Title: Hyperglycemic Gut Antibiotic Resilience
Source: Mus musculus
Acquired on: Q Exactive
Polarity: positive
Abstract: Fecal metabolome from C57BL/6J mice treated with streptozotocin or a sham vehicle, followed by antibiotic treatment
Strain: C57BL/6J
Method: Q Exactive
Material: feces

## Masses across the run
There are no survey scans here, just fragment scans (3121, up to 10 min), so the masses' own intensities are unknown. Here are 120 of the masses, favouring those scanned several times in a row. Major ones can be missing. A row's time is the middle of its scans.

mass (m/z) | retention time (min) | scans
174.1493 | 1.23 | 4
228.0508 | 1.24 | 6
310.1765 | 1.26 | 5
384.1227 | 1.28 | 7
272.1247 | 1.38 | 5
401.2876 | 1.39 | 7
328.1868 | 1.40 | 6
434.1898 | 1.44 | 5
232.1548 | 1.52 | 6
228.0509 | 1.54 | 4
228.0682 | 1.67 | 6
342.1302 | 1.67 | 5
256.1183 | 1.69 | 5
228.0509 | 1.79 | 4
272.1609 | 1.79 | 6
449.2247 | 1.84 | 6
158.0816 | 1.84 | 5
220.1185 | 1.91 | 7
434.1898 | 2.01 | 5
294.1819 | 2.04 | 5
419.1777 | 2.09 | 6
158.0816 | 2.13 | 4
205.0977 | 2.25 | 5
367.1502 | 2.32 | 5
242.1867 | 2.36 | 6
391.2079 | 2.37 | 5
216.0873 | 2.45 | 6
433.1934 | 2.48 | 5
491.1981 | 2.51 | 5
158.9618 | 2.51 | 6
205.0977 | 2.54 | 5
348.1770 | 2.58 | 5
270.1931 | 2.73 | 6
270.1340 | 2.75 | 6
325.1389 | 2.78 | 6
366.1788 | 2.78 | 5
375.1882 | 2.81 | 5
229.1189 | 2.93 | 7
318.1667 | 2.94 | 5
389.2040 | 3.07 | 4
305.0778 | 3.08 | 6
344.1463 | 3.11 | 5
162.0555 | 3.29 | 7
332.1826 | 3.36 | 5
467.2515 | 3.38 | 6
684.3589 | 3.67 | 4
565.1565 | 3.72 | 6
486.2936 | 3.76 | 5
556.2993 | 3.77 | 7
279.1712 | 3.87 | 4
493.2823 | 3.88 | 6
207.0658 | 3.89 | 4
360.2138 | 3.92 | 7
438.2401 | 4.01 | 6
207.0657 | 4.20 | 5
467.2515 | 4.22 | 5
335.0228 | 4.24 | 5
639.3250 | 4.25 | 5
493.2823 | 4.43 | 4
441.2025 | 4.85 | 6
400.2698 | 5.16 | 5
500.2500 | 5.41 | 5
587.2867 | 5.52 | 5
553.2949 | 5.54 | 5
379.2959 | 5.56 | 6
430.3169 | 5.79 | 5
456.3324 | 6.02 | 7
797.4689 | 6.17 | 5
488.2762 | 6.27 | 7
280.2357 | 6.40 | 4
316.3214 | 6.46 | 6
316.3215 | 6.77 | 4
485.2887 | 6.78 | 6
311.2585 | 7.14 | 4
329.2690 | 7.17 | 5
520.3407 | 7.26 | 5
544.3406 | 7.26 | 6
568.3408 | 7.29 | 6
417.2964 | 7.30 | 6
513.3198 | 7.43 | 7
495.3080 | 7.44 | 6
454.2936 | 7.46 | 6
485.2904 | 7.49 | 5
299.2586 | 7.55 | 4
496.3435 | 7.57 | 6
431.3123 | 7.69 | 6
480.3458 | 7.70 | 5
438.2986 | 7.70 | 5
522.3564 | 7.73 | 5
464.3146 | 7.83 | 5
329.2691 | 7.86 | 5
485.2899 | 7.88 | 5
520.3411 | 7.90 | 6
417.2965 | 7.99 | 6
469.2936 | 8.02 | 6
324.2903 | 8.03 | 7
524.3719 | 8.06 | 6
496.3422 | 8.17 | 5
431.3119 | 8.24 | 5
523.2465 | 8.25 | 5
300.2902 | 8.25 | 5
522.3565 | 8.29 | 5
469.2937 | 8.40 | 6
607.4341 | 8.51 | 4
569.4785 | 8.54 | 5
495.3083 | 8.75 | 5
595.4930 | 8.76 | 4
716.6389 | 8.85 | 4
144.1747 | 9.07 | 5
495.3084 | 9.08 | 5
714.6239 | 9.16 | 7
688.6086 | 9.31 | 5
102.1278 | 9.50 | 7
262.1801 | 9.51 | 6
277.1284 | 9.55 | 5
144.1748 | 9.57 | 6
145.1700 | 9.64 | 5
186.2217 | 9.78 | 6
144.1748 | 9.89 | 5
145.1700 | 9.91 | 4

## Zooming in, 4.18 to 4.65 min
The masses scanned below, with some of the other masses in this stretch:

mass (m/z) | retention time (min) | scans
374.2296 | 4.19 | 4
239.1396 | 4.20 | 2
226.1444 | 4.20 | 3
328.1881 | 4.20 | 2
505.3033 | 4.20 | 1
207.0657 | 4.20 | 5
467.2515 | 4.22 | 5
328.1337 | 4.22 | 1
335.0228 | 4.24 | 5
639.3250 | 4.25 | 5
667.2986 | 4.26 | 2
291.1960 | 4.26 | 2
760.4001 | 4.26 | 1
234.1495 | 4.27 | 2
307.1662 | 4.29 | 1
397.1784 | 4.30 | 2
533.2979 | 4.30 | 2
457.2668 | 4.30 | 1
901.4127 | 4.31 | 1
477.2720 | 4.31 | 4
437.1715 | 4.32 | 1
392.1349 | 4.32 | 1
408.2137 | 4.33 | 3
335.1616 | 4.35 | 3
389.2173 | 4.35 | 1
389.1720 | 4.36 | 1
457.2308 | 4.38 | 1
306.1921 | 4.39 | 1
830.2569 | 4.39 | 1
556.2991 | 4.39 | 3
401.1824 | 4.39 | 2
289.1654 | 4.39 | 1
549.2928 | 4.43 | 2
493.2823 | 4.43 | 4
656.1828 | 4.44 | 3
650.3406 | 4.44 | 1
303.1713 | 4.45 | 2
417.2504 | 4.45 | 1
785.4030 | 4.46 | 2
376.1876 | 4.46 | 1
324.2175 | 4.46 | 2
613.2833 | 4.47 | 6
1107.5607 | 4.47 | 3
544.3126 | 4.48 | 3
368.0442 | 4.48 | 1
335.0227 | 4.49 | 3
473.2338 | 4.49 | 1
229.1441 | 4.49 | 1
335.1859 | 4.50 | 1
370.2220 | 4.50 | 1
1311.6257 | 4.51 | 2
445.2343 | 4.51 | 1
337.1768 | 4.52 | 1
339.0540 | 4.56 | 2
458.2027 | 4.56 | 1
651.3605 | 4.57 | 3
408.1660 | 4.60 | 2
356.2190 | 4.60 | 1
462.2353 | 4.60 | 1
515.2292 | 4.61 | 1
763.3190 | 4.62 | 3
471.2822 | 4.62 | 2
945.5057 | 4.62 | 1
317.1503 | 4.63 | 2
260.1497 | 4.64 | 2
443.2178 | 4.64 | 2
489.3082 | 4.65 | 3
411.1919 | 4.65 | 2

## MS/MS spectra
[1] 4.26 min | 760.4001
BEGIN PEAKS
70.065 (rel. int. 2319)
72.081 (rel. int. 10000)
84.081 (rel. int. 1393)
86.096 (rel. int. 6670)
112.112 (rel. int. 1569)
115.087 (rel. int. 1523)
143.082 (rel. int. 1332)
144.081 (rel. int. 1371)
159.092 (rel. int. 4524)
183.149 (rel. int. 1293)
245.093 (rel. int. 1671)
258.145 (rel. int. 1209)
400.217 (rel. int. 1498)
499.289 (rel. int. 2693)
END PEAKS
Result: Likely formula C35H53N9O10 ([M+H]+, ion C35H54N9O10+). (p = 0.75).
Assigned peaks: 70.065: C4H8N+; 72.081: C4H10N+; 84.081: C5H10N+; 86.096: C5H12N+; 112.112: C7H14N+; 115.087: C5H11N2O+; 143.082: C6H11N2O2+; 144.081: C10H10N+; 159.092: C10H11N2+; 183.149: C10H19N2O+; 245.093: C13H13N2O3+; 258.145: C11H20N3O4+; 400.217: C16H34NO10+

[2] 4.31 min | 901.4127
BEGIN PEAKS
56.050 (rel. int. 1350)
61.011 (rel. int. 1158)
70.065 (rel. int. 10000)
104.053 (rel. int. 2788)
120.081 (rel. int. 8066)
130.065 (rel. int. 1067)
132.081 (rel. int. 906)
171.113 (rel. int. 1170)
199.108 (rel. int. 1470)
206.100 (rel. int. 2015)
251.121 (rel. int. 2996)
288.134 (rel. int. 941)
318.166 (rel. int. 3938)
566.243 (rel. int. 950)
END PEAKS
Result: Tentative composition C42H61N8O12S+. (p = 0.69).
Chance of each structure for C42H60N8O12S [M+H]+: 12% CSCCC(N)C(=O)NC(Cc1ccccc1)C(=O)NC(C)C(=O)NC(CO)C(=O)NC(Cc1ccccc1)C(=O)N1CCCC1C(=O)NC(C(=O)NC(C(=O)O)C(C)O)C(C)O (in silico); 88% none of these
Assigned peaks: 56.050: C3H6N+; 61.011: C2H5S+; 70.065: C4H8N+; 104.053: C4H10NS+; 120.081: C8H10N+; 130.065: C9H8N+; 132.081: C9H10N+; 171.113: C8H15N2O2+

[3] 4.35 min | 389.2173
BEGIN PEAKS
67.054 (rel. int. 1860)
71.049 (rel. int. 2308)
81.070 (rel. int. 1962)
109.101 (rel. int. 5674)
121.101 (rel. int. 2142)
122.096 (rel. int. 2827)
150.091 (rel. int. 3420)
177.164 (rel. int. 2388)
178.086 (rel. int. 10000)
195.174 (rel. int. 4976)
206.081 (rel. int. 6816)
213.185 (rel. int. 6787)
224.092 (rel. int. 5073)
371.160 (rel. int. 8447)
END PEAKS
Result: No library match. No confident formula. Neutral losses: C6H8O6 to 213.185. By mass alone: 150.091 C9H12NO+, 122.096 C8H12N+, 121.101 C9H13+, 109.101 C8H13+, 81.070 C6H9+, 71.049 C4H7O+, 67.054 C5H7+.

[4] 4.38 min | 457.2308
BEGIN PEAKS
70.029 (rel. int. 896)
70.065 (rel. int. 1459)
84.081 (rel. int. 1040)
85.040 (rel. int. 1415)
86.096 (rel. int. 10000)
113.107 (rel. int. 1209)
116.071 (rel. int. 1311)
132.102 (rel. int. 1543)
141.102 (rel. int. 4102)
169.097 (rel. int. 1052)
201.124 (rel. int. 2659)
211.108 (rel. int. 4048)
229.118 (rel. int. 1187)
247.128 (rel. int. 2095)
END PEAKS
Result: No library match. Formula candidates: C20H33N4O8+, score 0.38. By mass alone: 169.097 C8H13N2O2+, 141.102 C7H13N2O+, 132.102 C6H14NO2+, 116.071 C5H10NO2+, 113.107 C6H13N2+, 86.096 C5H12N+, 85.040 C3H5N2O+, 84.081 C5H10N+, 70.065 C4H8N+, 70.029 C3H4NO+. Possible markers: 86.096 (leucine or isoleucine immonium).

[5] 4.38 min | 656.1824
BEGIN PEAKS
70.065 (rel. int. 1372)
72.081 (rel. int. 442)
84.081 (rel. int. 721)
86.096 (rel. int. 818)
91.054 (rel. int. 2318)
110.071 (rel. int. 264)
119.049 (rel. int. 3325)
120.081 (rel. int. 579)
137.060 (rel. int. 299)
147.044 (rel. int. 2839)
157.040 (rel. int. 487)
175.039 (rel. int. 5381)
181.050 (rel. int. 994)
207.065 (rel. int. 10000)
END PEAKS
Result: Likely formula C28H30O17 ([M+NH4]+, ion C28H34NO17+). (p = 0.76).
Assigned peaks: 91.054: C7H7+; 119.049: C8H7O+; 147.044: C9H7O2+; 175.039: C10H7O3+; 181.050: C9H9O4+; 207.065: C11H11O4+

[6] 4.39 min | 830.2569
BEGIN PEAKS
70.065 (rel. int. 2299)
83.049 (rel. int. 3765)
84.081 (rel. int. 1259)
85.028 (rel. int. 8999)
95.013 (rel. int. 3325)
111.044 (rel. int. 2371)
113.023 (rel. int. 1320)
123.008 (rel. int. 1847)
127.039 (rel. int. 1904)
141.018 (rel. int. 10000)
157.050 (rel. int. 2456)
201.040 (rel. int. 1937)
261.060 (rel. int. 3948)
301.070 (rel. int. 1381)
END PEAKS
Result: Tentative composition C32H48NO24+. (p = 0.81).
Assigned peaks: 83.049: C5H7O+; 85.028: C4H5O2+; 95.013: C5H3O2+; 111.044: C6H7O2+; 113.023: C5H5O3+; 127.039: C6H7O3+; 141.018: C6H5O4+; 157.050: C7H9O4+; 201.040: C8H9O6+; 261.060: C10H13O8+

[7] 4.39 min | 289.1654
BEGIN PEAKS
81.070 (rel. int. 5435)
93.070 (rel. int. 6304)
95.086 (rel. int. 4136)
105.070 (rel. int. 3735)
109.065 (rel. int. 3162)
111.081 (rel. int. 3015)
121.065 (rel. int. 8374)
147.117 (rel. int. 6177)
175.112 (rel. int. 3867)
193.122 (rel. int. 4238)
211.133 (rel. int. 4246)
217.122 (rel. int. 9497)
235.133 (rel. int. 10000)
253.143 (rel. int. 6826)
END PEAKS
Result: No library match. No confident formula. Neutral losses: 2 H2O to 253.143, 3 H2O to 235.133. By mass alone: 111.081 C7H11O+, 109.065 C7H9O+, 95.086 C7H11+, 93.070 C7H9+, 81.070 C6H9+.

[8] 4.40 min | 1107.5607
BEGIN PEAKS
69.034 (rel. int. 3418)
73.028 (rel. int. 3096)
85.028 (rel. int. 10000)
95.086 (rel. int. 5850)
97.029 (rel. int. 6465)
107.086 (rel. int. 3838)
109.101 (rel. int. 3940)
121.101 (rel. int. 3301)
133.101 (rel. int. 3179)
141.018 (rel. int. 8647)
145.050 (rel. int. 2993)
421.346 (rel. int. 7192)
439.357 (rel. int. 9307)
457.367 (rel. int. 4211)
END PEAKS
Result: [M+H]+ of C53H86O24; a weak lead is CC1(C)CC2C3=CCC4C5(C)CCC(OC6OC(C(=O)O)C(O)C(O)C6OC6OC(CO)C(O)C(O)C6OC6OC(CO)C(O)C(O)C6O)C(C)(CO)C5CCC4(C)C3(C)CCC2(C)C(OC2OCC(O)C(O)C2O)C1O or something close to it. (p = 0.53). Likely class: Prenol lipids.
Assigned peaks: 69.034: C4H5O+; 73.028: C3H5O2+; 85.028: C4H5O2+; 95.086: C7H11+; 97.029: C5H5O2+; 107.086: C8H11+; 109.101: C8H13+; 121.101: C9H13+; 133.101: C10H13+; 141.018: C6H5O4+; 145.050: C6H9O4+; 421.346: C30H45O+; 439.357: C30H47O2+; 457.367: C30H49O3+

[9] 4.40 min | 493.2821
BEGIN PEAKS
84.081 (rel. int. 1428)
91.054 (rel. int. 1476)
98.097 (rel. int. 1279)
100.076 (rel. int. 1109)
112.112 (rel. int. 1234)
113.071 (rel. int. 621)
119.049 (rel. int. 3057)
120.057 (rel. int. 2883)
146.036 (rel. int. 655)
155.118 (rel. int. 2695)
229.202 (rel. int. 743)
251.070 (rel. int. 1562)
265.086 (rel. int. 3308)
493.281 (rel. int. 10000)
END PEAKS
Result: Likely formula C28H36N4O4 ([M+H]+, ion C28H37N4O4+). (p = 0.77).
Chance of each structure for C28H36N4O4 [M+H]+: 24% O=C1C2c3cc(ccc3OC2c2ccc(O)cc2)C2CC(O)=NCCCN1CCCCNCCCN2; 20% O=C1CC2NCCCNCCCCN(CCCN1)C(=O)C=Cc1ccc(O)c(c1)Oc1ccc2cc1; 6% O=C1CC2NCCCNCCCCN(CCCN1)C(=O)C1c3c(cccc32)OC1c1ccc(O)cc1; 3% O=C1CC2NCCCCNCCCN(CCCN1)C(=O)C1c3cc2ccc3OC1c1ccc(O)cc1; 47% none of these
Assigned peaks: 84.081: C5H10N+; 91.054: C7H7+; 98.097: C6H12N+; 100.076: C5H10NO+; 112.112: C7H14N+; 113.071: C5H9N2O+; 119.049: C8H7O+; 120.057: C8H8O+•; 146.036: C9H6O2+•; 155.118: C8H15N2O+; 229.202: C11H25N4O+; 251.070: C16H11O3+; 265.086: C17H13O3+; 493.281: C28H37N4O4+ precursor

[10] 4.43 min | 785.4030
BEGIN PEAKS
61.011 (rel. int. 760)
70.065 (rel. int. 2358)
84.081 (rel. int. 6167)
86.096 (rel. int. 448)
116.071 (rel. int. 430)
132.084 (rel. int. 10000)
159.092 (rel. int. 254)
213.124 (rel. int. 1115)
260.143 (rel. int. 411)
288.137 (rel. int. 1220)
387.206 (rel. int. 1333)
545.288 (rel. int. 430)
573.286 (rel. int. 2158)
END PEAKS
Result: Likely formula C38H56N8O8S ([M+H]+, ion C38H57N8O8S+). (p = 0.79).
Chance of each structure for C38H56N8O8S [M+H]+: 10% CSCCC(C(=O)NC(CCC(N)=O)C(=O)NC(C(=O)NC(Cc1c[nH]c2ccccc12)C(=O)N1CCCC1C(=O)N1CCCC1C(=O)O)C(C)C)N(C)C (in silico); 90% none of these
Assigned peaks: 61.011: C2H5S+; 70.065: C4H8N+; 84.081: C5H10N+; 86.096: C5H12N+; 116.071: C5H10NO2+; 132.084: C6H14NS+

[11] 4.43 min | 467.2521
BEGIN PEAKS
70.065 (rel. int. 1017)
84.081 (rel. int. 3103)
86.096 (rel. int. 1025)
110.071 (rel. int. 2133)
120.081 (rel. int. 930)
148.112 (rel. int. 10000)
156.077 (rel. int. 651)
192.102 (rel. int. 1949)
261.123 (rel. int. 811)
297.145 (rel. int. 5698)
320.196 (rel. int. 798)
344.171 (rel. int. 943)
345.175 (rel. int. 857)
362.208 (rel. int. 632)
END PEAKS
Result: Tentative composition C22H35N4O7+. (p = 0.74). Likely class: Carboxylic acids and derivatives.
Assigned peaks: 70.065: C4H8N+; 84.081: C5H10N+; 86.096: C5H12N+; 110.071: C5H8N3+; 120.081: C8H10N+; 148.112: C10H14N+; 156.077: C6H10N3O2+; 192.102: C11H14NO2+; 261.123: C14H17N2O3+; 297.145: C14H21N2O5+; 320.196: C17H26N3O3+; 344.171: C16H26NO7+; 362.208: C19H28N3O4+

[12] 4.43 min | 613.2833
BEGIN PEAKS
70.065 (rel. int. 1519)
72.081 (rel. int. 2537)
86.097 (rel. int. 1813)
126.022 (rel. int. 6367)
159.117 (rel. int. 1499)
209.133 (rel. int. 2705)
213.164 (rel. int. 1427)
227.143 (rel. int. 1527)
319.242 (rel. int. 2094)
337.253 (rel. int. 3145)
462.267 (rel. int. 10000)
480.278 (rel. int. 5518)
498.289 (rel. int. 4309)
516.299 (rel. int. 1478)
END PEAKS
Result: Ion formula C26H49N2O10S2+; adduct and structure open. (p = 0.97). Likely class: Steroids and steroid derivatives.
Assigned peaks: 70.065: C4H8N+; 72.081: C4H10N+; 86.097: C5H12N+; 126.022: C2H8NO3S+; 159.117: C12H15+; 213.164: C16H21+; 227.143: C16H19O+; 516.299: C26H46NO7S+

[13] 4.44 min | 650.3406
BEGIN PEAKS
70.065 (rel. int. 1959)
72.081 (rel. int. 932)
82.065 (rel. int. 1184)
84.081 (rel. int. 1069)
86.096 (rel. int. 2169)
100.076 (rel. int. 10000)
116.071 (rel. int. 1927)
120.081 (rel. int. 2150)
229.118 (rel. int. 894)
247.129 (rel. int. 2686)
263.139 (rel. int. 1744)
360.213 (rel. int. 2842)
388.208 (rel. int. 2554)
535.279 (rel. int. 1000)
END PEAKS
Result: Likely formula C31H47N5O10 ([M+H]+, ion C31H48N5O10+). (p = 0.75).
Assigned peaks: 70.065: C4H8N+; 72.081: C4H10N+; 82.065: C5H8N+; 84.081: C5H10N+; 86.096: C5H12N+; 100.076: C5H10NO+; 116.071: C5H10NO2+; 120.081: C8H10N+; 229.118: C10H17N2O4+; 247.129: C10H19N2O5+; 263.139: C14H19N2O3+; 360.213: C16H30N3O6+; 388.208: C17H30N3O7+

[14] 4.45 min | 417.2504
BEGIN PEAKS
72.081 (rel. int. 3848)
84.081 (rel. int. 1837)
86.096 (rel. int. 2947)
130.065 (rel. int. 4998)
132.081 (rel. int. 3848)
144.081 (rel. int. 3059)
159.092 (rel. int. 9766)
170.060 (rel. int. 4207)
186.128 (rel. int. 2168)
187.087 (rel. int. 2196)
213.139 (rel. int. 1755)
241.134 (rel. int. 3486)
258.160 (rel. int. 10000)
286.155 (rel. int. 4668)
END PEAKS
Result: [M+H]+ of C22H32N4O4; a weak lead is CCC(C)C(NC(=O)C(NC(=O)C(N)Cc1c[nH]c2ccccc12)C(C)C)C(=O)O or something close to it. (p = 0.52).
Chance of each structure for C22H32N4O4 [M+H]+: 37% CCC(C)C(NC(=O)C(NC(=O)C(N)Cc1c[nH]c2ccccc12)C(C)C)C(=O)O; 17% CC(C)CC(NC(=O)C(NC(=O)C(N)Cc1c[nH]c2ccccc12)C(C)C)C(=O)O; 46% none of these
Assigned peaks: 72.081: C4H10N+; 84.081: C5H10N+; 86.096: C5H12N+; 130.065: C9H8N+; 132.081: C9H10N+; 144.081: C10H10N+; 159.092: C10H11N2+; 170.060: C11H8NO+; 186.128: C13H16N+; 187.087: C11H11N2O+; 213.139: C14H17N2+; 241.134: C15H17N2O+; 258.160: C15H20N3O+; 286.155: C16H20N3O2+

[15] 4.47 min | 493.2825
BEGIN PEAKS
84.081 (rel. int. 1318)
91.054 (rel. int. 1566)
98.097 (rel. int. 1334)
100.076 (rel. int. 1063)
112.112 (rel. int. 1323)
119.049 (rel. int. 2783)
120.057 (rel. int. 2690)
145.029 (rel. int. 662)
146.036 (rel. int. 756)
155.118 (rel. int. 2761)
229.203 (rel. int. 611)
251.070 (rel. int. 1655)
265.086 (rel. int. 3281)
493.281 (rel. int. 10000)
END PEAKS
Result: Likely formula C28H36N4O4 ([M+H]+, ion C28H37N4O4+). (p = 0.77).
Chance of each structure for C28H36N4O4 [M+H]+: 24% O=C1C2c3cc(ccc3OC2c2ccc(O)cc2)C2CC(O)=NCCCN1CCCCNCCCN2; 20% O=C1CC2NCCCNCCCCN(CCCN1)C(=O)C=Cc1ccc(O)c(c1)Oc1ccc2cc1; 6% O=C1CC2NCCCNCCCCN(CCCN1)C(=O)C1c3c(cccc32)OC1c1ccc(O)cc1; 3% O=C1CC2NCCCCNCCCN(CCCN1)C(=O)C1c3cc2ccc3OC1c1ccc(O)cc1; 47% none of these
Assigned peaks: 84.081: C5H10N+; 91.054: C7H7+; 98.097: C6H12N+; 100.076: C5H10NO+; 112.112: C7H14N+; 119.049: C8H7O+; 120.057: C8H8O+•; 145.029: C9H5O2+; 146.036: C9H6O2+•; 155.118: C8H15N2O+; 229.203: C11H25N4O+; 251.070: C16H11O3+; 265.086: C17H13O3+; 493.281: C28H37N4O4+ precursor

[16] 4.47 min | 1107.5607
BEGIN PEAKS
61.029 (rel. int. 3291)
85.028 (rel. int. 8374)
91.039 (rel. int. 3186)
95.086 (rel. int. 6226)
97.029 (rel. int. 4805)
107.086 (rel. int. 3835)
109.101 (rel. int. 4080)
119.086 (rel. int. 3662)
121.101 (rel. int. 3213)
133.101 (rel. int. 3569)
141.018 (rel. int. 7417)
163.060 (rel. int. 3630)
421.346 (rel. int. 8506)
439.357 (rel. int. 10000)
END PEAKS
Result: [M+H]+ of C53H86O24; a weak lead is CC1(C)CC2C3=CCC4C5(C)CCC(OC6OC(C(=O)O)C(O)C(O)C6OC6OC(CO)C(O)C(O)C6OC6OC(CO)C(O)C(O)C6O)C(C)(CO)C5CCC4(C)C3(C)CCC2(C)C(OC2OCC(O)C(O)C2O)C1O or something close to it. (p = 0.53). Likely class: Prenol lipids.
Assigned peaks: 61.029: C2H5O2+; 85.028: C4H5O2+; 91.039: C3H7O3+; 95.086: C7H11+; 97.029: C5H5O2+; 107.086: C8H11+; 109.101: C8H13+; 119.086: C9H11+; 121.101: C9H13+; 133.101: C10H13+; 141.018: C6H5O4+; 163.060: C6H11O5+; 421.346: C30H45O+; 439.357: C30H47O2+

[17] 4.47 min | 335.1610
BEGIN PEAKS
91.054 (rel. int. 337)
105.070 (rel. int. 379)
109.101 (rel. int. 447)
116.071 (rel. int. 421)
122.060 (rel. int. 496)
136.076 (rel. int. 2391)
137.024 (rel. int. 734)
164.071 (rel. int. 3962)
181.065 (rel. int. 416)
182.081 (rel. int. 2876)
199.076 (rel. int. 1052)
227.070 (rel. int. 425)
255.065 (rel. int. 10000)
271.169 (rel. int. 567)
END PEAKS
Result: Tentative composition C17H23N2O5+. Another ion of the same compound would help confirm this. (p = 0.58).
Assigned peaks: 109.101: C8H13+; 116.071: C5H10NO2+; 122.060: C7H8NO+; 136.076: C8H10NO+; 137.024: C7H5O3+; 164.071: C9H10NO2+; 181.065: C13H9O+; 182.081: C9H12NO3+; 199.076: C13H11O2+; 227.070: C14H11O3+

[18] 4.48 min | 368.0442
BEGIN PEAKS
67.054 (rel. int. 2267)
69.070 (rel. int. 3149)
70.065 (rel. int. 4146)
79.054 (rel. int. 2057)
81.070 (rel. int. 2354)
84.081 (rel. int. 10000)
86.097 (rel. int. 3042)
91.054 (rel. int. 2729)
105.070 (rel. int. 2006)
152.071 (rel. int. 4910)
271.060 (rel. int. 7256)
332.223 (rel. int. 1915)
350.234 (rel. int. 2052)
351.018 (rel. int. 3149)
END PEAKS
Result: Ion formula C15H14NO8S+; adduct and structure open. This scan alone may not settle the call. (p = 0.93).
Assigned peaks: 67.054: C5H7+; 69.070: C5H9+; 79.054: C6H7+; 81.070: C6H9+; 91.054: C7H7+; 105.070: C8H9+; 152.071: C8H10NO2+; 271.060: C15H11O5+; 351.018: C15H11O8S+

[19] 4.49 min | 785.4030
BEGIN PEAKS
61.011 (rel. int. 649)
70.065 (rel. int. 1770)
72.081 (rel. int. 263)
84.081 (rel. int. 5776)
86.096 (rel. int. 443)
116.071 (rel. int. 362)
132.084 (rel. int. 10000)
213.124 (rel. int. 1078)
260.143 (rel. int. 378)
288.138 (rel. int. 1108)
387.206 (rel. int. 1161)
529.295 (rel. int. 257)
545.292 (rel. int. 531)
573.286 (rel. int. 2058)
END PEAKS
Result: Likely formula C38H56N8O8S ([M+H]+, ion C38H57N8O8S+). (p = 0.79).
Chance of each structure for C38H56N8O8S [M+H]+: 10% CSCCC(C(=O)NC(CCC(N)=O)C(=O)NC(C(=O)NC(Cc1c[nH]c2ccccc12)C(=O)N1CCCC1C(=O)N1CCCC1C(=O)O)C(C)C)N(C)C (in silico); 90% none of these
Assigned peaks: 61.011: C2H5S+; 70.065: C4H8N+; 84.081: C5H10N+; 86.096: C5H12N+; 132.084: C6H14NS+

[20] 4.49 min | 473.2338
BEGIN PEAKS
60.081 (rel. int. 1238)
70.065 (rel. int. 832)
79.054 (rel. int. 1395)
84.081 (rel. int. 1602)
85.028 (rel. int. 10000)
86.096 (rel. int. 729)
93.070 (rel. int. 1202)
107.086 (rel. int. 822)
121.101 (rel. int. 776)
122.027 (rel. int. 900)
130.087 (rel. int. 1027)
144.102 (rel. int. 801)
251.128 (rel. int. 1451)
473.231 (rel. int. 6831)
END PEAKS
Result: Tentative composition C22H37N2O7S+. This scan alone may not settle the call. (p = 0.74).
Assigned peaks: 60.081: C3H10N+; 70.065: C4H8N+; 79.054: C6H7+; 84.081: C5H10N+; 85.028: C4H5O2+; 86.096: C5H12N+; 93.070: C7H9+; 107.086: C8H11+; 121.101: C9H13+; 122.027: C3H8NO2S+; 130.087: C6H12NO2+; 144.102: C7H14NO2+; 251.128: C14H19O4+; 473.231: C22H37N2O7S+ precursor

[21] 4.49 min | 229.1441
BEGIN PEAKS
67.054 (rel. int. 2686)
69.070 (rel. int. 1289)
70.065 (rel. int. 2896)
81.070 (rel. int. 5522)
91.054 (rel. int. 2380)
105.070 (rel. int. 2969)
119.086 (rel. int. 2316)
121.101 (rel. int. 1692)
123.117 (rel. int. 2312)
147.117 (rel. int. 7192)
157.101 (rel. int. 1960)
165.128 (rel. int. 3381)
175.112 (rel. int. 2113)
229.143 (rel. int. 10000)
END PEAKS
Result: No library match. No confident formula. Neutral losses: 3 H2O to 175.112, CH2O2 + H2O to 165.128. By mass alone: 165.128 C11H17O+, 123.117 C9H15+, 121.101 C9H13+, 81.070 C6H9+, 70.065 C4H8N+, 69.070 C5H9+, 67.054 C5H7+. Possible markers: 70.065 (proline immonium).

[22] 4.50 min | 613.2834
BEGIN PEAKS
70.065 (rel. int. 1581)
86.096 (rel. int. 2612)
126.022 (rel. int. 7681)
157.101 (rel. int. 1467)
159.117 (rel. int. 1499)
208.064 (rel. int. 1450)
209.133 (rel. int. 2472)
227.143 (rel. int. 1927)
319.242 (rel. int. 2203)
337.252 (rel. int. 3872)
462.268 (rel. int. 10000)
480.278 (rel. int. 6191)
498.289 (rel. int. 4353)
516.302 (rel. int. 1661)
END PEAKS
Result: Ion formula C26H49N2O10S2+; adduct and structure open. (p = 0.97). Likely class: Steroids and steroid derivatives.
Assigned peaks: 70.065: C4H8N+; 86.096: C5H12N+; 126.022: C2H8NO3S+; 157.101: C12H13+; 159.117: C12H15+; 208.064: C7H14NO4S+; 227.143: C16H19O+

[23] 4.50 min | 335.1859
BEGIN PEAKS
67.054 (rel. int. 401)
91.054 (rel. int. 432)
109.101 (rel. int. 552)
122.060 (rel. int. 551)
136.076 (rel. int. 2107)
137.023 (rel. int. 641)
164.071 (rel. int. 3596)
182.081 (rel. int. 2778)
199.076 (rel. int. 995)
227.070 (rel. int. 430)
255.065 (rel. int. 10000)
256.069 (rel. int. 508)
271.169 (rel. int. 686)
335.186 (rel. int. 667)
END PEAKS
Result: Tentative composition C19H27O5+. Some main peaks are unassigned, so the spectrum may be mixed.

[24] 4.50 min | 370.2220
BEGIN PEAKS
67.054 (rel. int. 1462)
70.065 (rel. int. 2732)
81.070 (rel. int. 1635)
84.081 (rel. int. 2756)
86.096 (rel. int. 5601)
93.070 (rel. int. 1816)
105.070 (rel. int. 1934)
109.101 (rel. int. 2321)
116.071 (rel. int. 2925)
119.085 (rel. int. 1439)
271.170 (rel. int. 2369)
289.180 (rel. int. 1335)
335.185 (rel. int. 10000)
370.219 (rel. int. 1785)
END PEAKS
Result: Tentative composition C19H32NO6+. (p = 0.72).
Assigned peaks: 67.054: C5H7+; 81.070: C6H9+; 93.070: C7H9+; 105.070: C8H9+; 109.101: C8H13+; 119.085: C9H11+; 271.170: C18H23O2+; 289.180: C18H25O3+; 335.185: C19H27O5+; 370.219: C19H32NO6+ precursor

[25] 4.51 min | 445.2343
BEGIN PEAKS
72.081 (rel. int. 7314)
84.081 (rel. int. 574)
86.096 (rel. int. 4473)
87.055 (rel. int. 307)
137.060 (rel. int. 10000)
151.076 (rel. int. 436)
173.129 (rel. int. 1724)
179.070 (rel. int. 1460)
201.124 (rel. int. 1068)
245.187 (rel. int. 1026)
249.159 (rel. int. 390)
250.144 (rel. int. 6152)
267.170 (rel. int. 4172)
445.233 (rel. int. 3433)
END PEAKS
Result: [M+H]+ of C24H32N2O6; best candidate, uncertain: JBIR-94, COc1cc(CCC(=O)NCCCCNC(=O)CCc2ccc(O)c(OC)c2)ccc1O. (p = 0.60).
Chance of each structure for C24H32N2O6 [M+H]+: 60% JBIR-94, COc1cc(CCC(=O)NCCCCNC(=O)CCc2ccc(O)c(OC)c2)ccc1O; 3% COc1ccc(CCC(=O)NCCCCNC(=O)CCc2ccc(OC)c(O)c2)cc1O (in silico); 37% none of these
Assigned peaks: 72.081: C4H10N+; 84.081: C5H10N+; 86.096: C5H12N+; 137.060: C8H9O2+; 151.076: C9H11O2+; 173.129: C8H17N2O2+; 179.070: C10H11O3+; 201.124: C9H17N2O3+; 245.187: C12H25N2O3+; 250.144: C14H20NO3+; 267.170: C14H23N2O3+; 445.233: C24H33N2O6+ precursor

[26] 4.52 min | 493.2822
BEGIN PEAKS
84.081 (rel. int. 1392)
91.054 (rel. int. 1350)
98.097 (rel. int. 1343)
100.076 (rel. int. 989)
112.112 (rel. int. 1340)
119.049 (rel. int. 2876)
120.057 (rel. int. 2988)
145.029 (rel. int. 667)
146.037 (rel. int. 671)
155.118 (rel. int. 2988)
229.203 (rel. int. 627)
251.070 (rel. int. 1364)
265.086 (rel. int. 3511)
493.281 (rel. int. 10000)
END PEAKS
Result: Likely formula C28H36N4O4 ([M+H]+, ion C28H37N4O4+). (p = 0.77).
Chance of each structure for C28H36N4O4 [M+H]+: 24% O=C1C2c3cc(ccc3OC2c2ccc(O)cc2)C2CC(O)=NCCCN1CCCCNCCCN2; 20% O=C1CC2NCCCNCCCCN(CCCN1)C(=O)C=Cc1ccc(O)c(c1)Oc1ccc2cc1; 6% O=C1CC2NCCCNCCCCN(CCCN1)C(=O)C1c3c(cccc32)OC1c1ccc(O)cc1; 3% O=C1CC2NCCCCNCCCN(CCCN1)C(=O)C1c3cc2ccc3OC1c1ccc(O)cc1; 47% none of these
Assigned peaks: 84.081: C5H10N+; 91.054: C7H7+; 98.097: C6H12N+; 100.076: C5H10NO+; 112.112: C7H14N+; 119.049: C8H7O+; 120.057: C8H8O+•; 145.029: C9H5O2+; 146.037: C9H6O2+•; 155.118: C8H15N2O+; 229.203: C11H25N4O+; 251.070: C16H11O3+; 265.086: C17H13O3+; 493.281: C28H37N4O4+ precursor

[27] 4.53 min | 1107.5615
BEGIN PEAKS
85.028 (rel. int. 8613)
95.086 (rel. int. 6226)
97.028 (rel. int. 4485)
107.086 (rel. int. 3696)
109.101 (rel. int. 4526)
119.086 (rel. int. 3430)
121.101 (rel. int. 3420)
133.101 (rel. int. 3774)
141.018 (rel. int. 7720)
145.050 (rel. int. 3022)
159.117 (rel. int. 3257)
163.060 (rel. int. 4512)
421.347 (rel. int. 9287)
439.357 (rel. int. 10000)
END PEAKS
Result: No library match. No confident formula. By mass alone: 159.117 C12H15+, 145.050 C6H9O4+, 141.018 C6H5O4+, 133.101 C10H13+, 121.101 C9H13+, 119.086 C9H11+, 109.101 C8H13+, 107.086 C8H11+, 97.028 C5H5O2+, 95.086 C7H11+, 85.028 C4H5O2+.

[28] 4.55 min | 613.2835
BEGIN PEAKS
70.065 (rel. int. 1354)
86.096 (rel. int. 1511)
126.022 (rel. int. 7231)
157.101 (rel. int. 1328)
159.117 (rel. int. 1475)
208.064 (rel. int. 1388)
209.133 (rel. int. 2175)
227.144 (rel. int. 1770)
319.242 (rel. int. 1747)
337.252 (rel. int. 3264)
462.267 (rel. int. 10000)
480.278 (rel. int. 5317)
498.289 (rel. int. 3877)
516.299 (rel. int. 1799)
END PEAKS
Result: Ion formula C26H49N2O10S2+; adduct and structure open. (p = 0.97).
Assigned peaks: 70.065: C4H8N+; 86.096: C5H12N+; 126.022: C2H8NO3S+; 157.101: C12H13+; 159.117: C12H15+; 208.064: C7H14NO4S+; 227.144: C16H19O+; 516.299: C26H46NO7S+

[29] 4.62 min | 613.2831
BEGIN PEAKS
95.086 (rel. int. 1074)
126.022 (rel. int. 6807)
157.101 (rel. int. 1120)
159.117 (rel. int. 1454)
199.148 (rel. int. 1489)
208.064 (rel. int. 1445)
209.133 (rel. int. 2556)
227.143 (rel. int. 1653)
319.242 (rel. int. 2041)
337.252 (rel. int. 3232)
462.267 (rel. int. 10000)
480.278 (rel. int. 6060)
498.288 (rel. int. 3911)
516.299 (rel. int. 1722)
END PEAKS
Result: Ion formula C26H49N2O10S2+; adduct and structure open. (p = 0.97). Likely class: Steroids and steroid derivatives.
Assigned peaks: 95.086: C7H11+; 126.022: C2H8NO3S+; 157.101: C12H13+; 159.117: C12H15+; 199.148: C15H19+; 208.064: C7H14NO4S+; 227.143: C16H19O+; 516.299: C26H46NO7S+

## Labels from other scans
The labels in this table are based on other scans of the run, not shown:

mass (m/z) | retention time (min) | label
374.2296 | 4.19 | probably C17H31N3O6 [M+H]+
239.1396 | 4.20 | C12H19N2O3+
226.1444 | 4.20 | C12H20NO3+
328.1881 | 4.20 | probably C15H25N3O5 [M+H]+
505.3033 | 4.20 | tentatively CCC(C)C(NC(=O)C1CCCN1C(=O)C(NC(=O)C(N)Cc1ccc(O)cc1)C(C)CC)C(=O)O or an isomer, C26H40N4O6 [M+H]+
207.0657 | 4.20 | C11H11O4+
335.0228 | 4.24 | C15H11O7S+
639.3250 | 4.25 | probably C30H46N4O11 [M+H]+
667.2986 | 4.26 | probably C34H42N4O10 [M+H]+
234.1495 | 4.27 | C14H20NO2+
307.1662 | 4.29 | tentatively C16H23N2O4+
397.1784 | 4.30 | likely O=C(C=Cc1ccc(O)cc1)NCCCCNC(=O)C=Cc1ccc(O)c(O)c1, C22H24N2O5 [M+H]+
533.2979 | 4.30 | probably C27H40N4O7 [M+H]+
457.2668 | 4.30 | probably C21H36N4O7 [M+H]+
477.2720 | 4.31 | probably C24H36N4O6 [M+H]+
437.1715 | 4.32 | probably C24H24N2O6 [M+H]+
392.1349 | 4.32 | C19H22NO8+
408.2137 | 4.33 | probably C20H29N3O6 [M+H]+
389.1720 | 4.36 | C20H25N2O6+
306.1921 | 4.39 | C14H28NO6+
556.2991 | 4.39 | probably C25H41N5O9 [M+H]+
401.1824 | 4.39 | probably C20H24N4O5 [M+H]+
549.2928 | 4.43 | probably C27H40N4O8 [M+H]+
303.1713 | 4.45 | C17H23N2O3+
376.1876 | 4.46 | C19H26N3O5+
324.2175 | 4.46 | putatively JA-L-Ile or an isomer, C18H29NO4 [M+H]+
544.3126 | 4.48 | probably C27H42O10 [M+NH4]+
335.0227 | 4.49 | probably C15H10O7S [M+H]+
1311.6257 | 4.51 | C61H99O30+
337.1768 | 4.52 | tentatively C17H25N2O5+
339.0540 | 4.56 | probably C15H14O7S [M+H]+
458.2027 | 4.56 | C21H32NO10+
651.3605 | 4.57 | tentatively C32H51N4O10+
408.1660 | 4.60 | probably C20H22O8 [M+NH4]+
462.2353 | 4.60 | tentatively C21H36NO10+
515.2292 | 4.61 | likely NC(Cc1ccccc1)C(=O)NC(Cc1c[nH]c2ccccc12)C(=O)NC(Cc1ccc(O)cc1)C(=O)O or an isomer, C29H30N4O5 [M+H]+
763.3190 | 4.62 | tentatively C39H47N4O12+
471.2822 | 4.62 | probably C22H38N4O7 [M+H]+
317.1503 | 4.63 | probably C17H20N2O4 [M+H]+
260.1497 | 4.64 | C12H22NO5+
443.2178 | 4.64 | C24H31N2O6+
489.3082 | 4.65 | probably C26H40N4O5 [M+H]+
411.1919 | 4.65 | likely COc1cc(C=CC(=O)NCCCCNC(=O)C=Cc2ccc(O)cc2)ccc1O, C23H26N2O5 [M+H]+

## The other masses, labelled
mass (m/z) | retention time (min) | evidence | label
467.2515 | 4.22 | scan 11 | tentatively C22H35N4O7+
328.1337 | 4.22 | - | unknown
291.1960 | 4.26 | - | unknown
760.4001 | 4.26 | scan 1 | probably C35H53N9O10 [M+H]+
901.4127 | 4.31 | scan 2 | tentatively C42H61N8O12S+
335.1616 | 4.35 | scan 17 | tentatively C17H23N2O5+
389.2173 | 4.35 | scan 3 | unknown
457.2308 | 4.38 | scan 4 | unknown
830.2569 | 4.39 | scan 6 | tentatively C32H48NO24+
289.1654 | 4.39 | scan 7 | unknown
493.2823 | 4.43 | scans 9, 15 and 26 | probably C28H36N4O4 [M+H]+
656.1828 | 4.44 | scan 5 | probably C28H30O17 [M+NH4]+
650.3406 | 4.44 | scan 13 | probably C31H47N5O10 [M+H]+
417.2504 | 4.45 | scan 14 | tentatively CCC(C)C(NC(=O)C(NC(=O)C(N)Cc1c[nH]c2ccccc12)C(C)C)C(=O)O or an isomer, C22H32N4O4 [M+H]+
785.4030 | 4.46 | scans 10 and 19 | probably C38H56N8O8S [M+H]+
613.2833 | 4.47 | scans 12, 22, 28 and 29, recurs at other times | C26H49N2O10S2+ (perhaps background, or a peak's tail)
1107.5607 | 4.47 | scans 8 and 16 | tentatively CC1(C)CC2C3=CCC4C5(C)CCC(OC6OC(C(=O)O)C(O)C(O)C6OC6OC(CO)C(O)C(O)C6OC6OC(CO)C(O)C(O)C6O)C(C)(CO)C5CCC4(C)C3(C)CCC2(C)C(OC2OCC(O)C(O)C2O)C1O or an isomer, C53H86O24 [M+H]+
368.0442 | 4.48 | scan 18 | probably C15H14NO8S+
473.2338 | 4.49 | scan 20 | tentatively C22H37N2O7S+
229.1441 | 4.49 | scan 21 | unknown
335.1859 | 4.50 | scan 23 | tentatively C19H27O5+ (the spectrum may be mixed)
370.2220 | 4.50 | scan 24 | tentatively C19H32NO6+
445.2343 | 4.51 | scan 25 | tentatively JBIR-94, C24H32N2O6 [M+H]+
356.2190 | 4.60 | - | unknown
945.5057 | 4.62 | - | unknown